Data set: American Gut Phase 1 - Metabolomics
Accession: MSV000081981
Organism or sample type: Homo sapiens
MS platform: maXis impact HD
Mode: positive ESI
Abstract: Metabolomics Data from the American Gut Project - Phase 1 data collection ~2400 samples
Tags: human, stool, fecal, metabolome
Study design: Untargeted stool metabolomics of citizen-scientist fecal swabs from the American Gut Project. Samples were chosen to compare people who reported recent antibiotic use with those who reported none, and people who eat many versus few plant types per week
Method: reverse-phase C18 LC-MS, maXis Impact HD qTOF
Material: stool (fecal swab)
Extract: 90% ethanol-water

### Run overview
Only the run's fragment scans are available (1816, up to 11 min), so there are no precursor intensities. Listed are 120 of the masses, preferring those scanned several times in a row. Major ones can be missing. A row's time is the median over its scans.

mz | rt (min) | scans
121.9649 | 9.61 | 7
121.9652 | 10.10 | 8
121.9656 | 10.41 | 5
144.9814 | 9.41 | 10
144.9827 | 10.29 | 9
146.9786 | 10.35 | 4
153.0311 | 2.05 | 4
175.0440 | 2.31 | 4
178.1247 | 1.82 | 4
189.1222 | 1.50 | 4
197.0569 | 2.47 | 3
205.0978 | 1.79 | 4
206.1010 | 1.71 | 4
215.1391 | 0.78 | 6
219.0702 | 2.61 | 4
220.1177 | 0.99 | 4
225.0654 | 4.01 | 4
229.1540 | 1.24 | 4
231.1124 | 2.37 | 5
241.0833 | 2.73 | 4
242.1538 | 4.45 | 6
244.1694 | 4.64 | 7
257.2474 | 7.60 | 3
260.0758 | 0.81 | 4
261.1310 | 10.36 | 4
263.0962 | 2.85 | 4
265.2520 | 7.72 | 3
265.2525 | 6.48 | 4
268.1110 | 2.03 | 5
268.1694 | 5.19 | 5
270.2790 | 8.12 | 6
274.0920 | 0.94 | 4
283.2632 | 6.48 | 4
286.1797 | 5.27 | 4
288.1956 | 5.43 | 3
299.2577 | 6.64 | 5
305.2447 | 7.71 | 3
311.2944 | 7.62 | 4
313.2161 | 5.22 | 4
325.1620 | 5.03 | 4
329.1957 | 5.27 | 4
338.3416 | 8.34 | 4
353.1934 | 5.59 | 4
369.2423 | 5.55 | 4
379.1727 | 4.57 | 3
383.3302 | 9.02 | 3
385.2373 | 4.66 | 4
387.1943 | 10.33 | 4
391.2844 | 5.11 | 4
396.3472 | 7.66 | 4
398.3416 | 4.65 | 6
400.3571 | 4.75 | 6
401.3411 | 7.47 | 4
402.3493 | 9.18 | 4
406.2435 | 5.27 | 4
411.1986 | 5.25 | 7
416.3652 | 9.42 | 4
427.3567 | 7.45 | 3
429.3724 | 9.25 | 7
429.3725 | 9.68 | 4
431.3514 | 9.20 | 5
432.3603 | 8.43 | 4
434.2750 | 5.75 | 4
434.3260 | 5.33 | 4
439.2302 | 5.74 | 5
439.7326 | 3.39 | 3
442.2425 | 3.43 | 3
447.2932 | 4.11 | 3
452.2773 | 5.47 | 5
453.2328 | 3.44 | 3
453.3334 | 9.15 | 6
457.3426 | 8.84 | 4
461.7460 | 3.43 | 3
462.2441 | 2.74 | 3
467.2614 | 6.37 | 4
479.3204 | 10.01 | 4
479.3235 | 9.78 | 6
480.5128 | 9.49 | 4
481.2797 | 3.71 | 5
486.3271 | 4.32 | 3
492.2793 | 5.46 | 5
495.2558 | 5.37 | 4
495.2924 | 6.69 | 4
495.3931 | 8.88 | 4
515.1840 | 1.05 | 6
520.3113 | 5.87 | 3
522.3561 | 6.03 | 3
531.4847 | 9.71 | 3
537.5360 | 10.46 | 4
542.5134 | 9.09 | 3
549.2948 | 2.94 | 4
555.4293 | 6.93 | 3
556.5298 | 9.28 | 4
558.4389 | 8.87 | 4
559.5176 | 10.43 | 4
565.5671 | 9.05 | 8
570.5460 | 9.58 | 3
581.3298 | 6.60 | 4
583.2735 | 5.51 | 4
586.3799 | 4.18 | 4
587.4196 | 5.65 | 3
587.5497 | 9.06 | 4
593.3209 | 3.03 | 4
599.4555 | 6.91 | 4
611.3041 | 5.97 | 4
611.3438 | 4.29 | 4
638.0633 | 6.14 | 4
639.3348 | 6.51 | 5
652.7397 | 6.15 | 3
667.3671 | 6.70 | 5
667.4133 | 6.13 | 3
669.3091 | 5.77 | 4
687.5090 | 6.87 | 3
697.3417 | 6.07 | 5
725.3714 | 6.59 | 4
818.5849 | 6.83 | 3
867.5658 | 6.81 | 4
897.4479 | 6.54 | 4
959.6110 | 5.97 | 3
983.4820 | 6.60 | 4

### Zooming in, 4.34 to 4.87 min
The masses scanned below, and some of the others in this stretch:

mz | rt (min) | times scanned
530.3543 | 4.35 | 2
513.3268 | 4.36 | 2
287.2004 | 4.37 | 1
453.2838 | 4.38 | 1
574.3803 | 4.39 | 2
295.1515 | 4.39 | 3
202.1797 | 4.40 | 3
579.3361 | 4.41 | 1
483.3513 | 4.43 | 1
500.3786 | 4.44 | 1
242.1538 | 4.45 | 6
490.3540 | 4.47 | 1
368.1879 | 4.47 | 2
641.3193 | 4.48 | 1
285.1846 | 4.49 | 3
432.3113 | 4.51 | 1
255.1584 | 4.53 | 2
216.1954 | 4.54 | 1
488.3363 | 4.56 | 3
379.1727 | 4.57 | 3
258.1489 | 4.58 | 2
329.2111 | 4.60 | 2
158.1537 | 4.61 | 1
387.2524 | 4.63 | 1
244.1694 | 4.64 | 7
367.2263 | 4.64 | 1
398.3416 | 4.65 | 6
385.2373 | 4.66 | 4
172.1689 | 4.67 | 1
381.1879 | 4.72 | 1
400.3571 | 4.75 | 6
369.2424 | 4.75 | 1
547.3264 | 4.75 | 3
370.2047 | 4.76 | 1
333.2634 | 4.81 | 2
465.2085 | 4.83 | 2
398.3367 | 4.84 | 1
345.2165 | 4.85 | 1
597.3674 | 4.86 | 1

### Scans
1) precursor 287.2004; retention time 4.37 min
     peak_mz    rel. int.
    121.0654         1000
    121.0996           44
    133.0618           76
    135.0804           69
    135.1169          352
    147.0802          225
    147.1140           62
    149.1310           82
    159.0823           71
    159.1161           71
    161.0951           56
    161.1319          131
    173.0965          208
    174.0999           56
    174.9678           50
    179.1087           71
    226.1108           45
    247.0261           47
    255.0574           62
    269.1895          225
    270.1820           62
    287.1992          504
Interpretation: The ion is C19H27O2+. This scan alone may not settle the call. Estimated probability 0.96.
Peak formulas, by exact mass: 287.1992 C19H27O2+ precursor; 269.1895 C19H25O+ loss of H2O; 173.0965 C12H13O+; 161.1319 C12H17+; 161.0951 C11H13O+; 159.1161 C12H15+; 147.0802 C10H11O+; 135.1169 C10H15+; 135.0804 C9H11O+

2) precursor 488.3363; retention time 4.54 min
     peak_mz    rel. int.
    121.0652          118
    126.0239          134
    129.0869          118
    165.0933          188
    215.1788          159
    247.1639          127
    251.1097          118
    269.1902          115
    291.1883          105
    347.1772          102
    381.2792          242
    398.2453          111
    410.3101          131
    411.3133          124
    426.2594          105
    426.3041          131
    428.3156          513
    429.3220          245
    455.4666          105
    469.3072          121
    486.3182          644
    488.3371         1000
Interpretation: Ion formula probably C29H46NO5+.

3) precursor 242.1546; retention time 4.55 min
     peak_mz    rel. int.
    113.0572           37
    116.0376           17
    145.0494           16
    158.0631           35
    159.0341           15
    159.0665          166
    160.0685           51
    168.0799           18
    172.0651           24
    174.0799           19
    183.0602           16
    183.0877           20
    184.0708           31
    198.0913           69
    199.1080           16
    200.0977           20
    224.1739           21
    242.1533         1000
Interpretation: The ion is C16H20NO+.

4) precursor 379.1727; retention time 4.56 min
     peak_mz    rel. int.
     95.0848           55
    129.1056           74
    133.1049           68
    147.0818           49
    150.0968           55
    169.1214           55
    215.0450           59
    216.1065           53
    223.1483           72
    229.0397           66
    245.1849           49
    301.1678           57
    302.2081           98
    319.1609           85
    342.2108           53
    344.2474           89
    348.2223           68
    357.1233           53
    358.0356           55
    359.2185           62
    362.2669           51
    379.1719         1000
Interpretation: Ion formula probably C18H28NaO7+. This scan alone may not settle the call.

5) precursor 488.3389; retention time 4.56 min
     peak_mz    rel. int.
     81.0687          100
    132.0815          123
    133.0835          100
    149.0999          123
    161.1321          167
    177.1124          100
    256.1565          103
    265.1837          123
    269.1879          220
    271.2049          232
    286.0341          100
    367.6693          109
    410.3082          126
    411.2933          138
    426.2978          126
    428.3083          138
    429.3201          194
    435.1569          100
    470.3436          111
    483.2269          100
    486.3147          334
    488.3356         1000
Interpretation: Ion formula probably C29H46NO5+. This scan alone may not settle the call.

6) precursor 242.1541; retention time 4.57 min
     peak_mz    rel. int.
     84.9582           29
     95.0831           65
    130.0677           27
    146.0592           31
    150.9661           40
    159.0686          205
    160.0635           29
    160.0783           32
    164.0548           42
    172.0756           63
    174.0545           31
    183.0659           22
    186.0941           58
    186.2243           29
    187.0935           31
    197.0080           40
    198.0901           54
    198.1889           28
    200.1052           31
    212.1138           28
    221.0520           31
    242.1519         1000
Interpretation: The ion is C16H20NO+.

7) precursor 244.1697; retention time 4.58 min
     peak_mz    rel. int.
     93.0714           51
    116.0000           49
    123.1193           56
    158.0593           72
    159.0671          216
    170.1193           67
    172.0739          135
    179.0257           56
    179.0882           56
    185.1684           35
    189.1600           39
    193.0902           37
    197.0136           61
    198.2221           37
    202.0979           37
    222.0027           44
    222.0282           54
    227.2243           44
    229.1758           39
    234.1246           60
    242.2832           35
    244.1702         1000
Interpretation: Likely formula C16H21NO ([M+H]+, ion C16H22NO+).

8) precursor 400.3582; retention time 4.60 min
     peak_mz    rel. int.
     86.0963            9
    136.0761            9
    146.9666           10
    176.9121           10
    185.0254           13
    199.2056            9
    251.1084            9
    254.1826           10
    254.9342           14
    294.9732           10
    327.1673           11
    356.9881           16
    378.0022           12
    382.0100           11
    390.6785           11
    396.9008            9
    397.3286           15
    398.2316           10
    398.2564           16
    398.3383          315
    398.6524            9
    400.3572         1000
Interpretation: The ion is C27H46NO+. This scan alone may not settle the call.

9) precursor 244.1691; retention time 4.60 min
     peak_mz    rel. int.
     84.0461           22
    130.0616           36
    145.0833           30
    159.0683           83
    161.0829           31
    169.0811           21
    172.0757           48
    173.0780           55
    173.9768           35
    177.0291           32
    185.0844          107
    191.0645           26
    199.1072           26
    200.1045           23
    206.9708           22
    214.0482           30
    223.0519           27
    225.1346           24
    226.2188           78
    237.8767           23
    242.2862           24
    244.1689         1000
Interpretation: The ion is C16H22NO+. This scan alone may not settle the call.

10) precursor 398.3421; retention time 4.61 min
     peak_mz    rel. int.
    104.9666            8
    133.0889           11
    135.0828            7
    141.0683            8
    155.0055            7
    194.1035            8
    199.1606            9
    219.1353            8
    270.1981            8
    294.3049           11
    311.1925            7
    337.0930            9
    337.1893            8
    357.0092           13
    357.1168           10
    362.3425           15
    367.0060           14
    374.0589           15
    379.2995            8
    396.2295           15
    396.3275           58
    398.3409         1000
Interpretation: The ion is C27H44NO+. This scan alone may not settle the call.

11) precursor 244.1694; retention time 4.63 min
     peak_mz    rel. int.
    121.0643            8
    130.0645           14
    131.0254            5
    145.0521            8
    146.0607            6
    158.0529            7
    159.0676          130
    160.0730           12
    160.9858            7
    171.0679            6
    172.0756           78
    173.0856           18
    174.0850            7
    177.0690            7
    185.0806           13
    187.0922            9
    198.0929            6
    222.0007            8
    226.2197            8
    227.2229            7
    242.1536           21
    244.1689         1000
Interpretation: Likely formula C16H21NO ([M+H]+, ion C16H22NO+). This scan alone may not settle the call. Estimated probability 0.81.
Peak formulas, by exact mass: 244.1689 C16H22NO+ precursor; 172.0756 C11H10NO+ loss of C5H12; 159.0676 C10H9NO+•; 130.0645 C9H8N+; 121.0643 C8H9O+
Structure candidates for C16H21NO [M+H]+, most likely first: HHQ, CCCCCCCc1cc(=O)c2ccccc2[nH]1 20%; 2-(5-methylhexyl)-1H-quinolin-4-one, CC(C)CCCCc1cc(=O)c2ccccc2[nH]1 4%; none of these 76%

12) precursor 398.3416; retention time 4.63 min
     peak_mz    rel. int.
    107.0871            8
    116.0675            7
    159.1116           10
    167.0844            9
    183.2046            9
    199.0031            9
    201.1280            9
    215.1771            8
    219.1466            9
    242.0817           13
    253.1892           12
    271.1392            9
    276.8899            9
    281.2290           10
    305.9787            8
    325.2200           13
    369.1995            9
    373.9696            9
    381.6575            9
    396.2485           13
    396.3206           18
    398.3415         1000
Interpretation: The ion is C27H44NO+. This scan alone may not settle the call.

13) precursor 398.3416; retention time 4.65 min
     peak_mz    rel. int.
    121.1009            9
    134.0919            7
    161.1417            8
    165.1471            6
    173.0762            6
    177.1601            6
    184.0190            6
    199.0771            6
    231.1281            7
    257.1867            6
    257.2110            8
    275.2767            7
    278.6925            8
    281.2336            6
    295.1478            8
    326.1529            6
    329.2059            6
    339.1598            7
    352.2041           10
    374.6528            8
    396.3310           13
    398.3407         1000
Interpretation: Ion formula probably C27H44NO+. This scan alone may not settle the call.

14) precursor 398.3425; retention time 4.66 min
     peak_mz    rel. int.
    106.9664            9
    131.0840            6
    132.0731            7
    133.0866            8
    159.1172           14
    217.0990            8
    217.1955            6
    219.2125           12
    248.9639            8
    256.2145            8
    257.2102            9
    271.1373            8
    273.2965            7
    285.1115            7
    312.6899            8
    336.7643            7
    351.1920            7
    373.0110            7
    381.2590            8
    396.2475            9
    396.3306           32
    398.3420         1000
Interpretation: The ion is C27H44NO+. This scan alone may not settle the call.

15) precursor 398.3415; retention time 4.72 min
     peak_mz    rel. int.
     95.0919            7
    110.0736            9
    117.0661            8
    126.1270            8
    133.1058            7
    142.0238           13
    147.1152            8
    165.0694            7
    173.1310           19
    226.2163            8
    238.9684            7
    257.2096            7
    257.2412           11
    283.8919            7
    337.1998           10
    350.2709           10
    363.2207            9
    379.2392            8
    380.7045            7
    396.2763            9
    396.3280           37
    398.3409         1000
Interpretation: Ion formula probably C27H44NO+.

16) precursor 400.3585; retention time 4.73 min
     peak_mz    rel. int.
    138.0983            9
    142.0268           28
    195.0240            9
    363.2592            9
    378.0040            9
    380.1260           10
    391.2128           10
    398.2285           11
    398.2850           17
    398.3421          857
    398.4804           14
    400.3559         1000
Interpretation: The ion is C27H46NO+. This scan alone may not settle the call.

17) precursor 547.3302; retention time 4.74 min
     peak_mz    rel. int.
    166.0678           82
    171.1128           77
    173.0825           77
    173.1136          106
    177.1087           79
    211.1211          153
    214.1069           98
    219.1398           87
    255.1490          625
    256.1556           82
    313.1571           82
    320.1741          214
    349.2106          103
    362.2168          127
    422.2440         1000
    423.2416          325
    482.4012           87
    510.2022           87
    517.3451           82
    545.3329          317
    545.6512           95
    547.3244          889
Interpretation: Ion formula probably C32H43N4O4+. This scan alone may not settle the call. Estimated probability 0.74.
Peak formulas, by exact mass: 547.3244 C32H43N4O4+ precursor; 423.2416 C29H31N2O+; 362.2168 C20H30N2O4+•; 349.2106 C19H29N2O4+; 320.1741 C20H22N3O+; 313.1571 C23H21O+; 255.1490 C16H19N2O+; 214.1069 C10H16NO4+; 211.1211 C14H15N2+; 173.0825 C9H9N4+; 171.1128 C8H15N2O2+

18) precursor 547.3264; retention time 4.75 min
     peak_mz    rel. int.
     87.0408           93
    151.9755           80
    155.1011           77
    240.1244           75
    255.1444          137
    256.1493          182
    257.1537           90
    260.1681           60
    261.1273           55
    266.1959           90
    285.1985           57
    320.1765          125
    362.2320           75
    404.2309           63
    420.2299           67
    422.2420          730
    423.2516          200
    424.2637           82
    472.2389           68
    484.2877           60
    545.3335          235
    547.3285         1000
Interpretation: Ion formula probably C32H43N4O4+. Estimated probability 0.69. Class: Tetrapyrroles and derivatives. This scan alone may not settle the call.
Peak formulas, by exact mass: 547.3285 C32H43N4O4+ precursor; 424.2637 C30H34NO+; 423.2516 C27H35O4+; 422.2420 C25H32N3O3+; 420.2299 C30H30NO+; 404.2309 C25H30N3O2+; 362.2320 C21H32NO4+; 261.1273 C19H17O+; 255.1444 C11H19N4O3+; 240.1244 C15H16N2O+•

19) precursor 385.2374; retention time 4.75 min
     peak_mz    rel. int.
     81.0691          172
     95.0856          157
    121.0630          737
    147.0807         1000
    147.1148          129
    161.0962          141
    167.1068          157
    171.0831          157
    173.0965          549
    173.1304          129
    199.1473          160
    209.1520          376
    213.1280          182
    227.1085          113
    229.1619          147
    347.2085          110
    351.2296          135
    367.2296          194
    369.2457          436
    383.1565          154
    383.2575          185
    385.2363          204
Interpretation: Likely formula C24H32O4 ([M+H]+, ion C24H33O4+).

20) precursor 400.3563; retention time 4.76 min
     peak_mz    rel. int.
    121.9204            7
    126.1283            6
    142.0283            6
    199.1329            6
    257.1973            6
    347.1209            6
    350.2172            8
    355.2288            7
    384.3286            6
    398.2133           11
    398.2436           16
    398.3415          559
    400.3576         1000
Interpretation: The ion is C27H46NO+. This scan alone may not settle the call.

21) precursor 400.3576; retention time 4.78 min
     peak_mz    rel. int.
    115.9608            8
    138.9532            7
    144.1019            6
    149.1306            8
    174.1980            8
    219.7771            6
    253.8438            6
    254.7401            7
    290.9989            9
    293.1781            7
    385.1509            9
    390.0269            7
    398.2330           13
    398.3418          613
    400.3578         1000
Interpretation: The ion is C27H46NO+. This scan alone may not settle the call.

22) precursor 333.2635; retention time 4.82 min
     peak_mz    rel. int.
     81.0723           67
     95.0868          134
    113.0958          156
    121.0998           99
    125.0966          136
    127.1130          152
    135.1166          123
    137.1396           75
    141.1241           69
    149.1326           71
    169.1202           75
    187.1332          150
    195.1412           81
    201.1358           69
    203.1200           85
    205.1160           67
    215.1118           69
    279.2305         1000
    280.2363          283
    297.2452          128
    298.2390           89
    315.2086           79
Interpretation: Likely formula C18H36O5 ([M+H]+, ion C18H37O5+). Estimated probability 0.77. Class: Fatty Acyls.
Peak formulas, by exact mass: 279.2305 C18H31O2+ loss of 3 H2O; 187.1332 C10H19O3+; 149.1326 C11H17+; 135.1166 C10H15+; 125.0966 C8H13O+; 121.0998 C9H13+; 113.0958 C7H13O+
Structure candidates for C18H36O5 [M+H]+, most likely first: Isophloionolic acid, O=C(O)CCCCCCCC(O)C(O)CCCCCCCCO 10%; 9,10,13-trihydroxystearic acid, CCCCCC(O)CCC(O)C(O)CCCCCCCC(=O)O 5%; 9,10,12-trihydroxyoctadecanoic acid, CCCCCCC(O)CC(O)C(O)CCCCCCCC(=O)O 4%; none of these 81%

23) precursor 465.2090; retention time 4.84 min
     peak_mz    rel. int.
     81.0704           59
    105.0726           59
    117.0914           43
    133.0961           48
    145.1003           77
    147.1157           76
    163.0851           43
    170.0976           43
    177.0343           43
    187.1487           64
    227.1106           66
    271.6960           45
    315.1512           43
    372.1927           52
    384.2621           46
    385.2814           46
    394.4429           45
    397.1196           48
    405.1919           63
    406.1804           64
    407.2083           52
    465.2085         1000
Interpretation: Ion formula probably C22H34NaO9+. This scan alone may not settle the call.

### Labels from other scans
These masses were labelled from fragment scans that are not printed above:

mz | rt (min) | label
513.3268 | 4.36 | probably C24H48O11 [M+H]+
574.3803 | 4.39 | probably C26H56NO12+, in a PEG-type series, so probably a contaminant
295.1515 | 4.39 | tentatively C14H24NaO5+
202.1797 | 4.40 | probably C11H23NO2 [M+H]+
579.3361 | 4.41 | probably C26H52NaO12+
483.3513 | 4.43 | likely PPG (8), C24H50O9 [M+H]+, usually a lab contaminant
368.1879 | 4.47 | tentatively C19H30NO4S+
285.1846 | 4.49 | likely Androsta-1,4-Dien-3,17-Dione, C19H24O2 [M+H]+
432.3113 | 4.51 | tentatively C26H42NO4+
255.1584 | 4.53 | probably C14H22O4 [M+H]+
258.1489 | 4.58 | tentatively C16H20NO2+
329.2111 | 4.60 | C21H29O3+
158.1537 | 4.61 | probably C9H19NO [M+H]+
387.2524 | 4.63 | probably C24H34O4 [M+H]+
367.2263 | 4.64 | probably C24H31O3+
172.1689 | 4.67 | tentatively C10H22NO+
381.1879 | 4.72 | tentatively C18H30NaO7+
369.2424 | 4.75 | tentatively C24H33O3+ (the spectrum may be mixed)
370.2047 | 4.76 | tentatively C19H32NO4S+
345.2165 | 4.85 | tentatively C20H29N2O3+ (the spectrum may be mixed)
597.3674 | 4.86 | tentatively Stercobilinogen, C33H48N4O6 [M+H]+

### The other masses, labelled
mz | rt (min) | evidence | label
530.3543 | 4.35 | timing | probably [M+NH4]+ of the molecule that gives 513.3268 (C24H48O11)
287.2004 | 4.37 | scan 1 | probably C19H27O2+
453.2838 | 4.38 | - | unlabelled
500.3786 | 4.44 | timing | probably [M+NH4]+ of the molecule that gives 483.3513 (likely PPG (8)), usually a lab contaminant
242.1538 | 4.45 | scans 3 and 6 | probably C16H20NO+
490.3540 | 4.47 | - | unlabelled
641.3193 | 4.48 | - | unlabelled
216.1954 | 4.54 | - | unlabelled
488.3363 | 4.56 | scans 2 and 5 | tentatively C29H46NO5+
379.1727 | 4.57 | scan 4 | tentatively C18H28NaO7+
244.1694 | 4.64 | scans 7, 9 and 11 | probably C16H21NO [M+H]+
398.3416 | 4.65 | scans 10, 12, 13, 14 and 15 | probably C27H44NO+
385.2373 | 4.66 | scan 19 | probably C24H32O4 [M+H]+
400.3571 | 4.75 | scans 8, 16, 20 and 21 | probably C27H46NO+
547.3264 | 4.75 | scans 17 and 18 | tentatively C32H43N4O4+
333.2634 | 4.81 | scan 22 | probably C18H36O5 [M+H]+
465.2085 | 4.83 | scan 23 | tentatively C22H34NaO9+
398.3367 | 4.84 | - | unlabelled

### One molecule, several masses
- At 4.36 min, 2 masses probably come from one molecule, C24H48O11: 513.3268 [M+H]+ and 530.3543 [M+NH4]+.
- At 4.43 min, 2 masses probably come from one molecule, likely PPG (8) (C24H50O9), usually a lab contaminant: 483.3513 [M+H]+ and 500.3786 [M+NH4]+.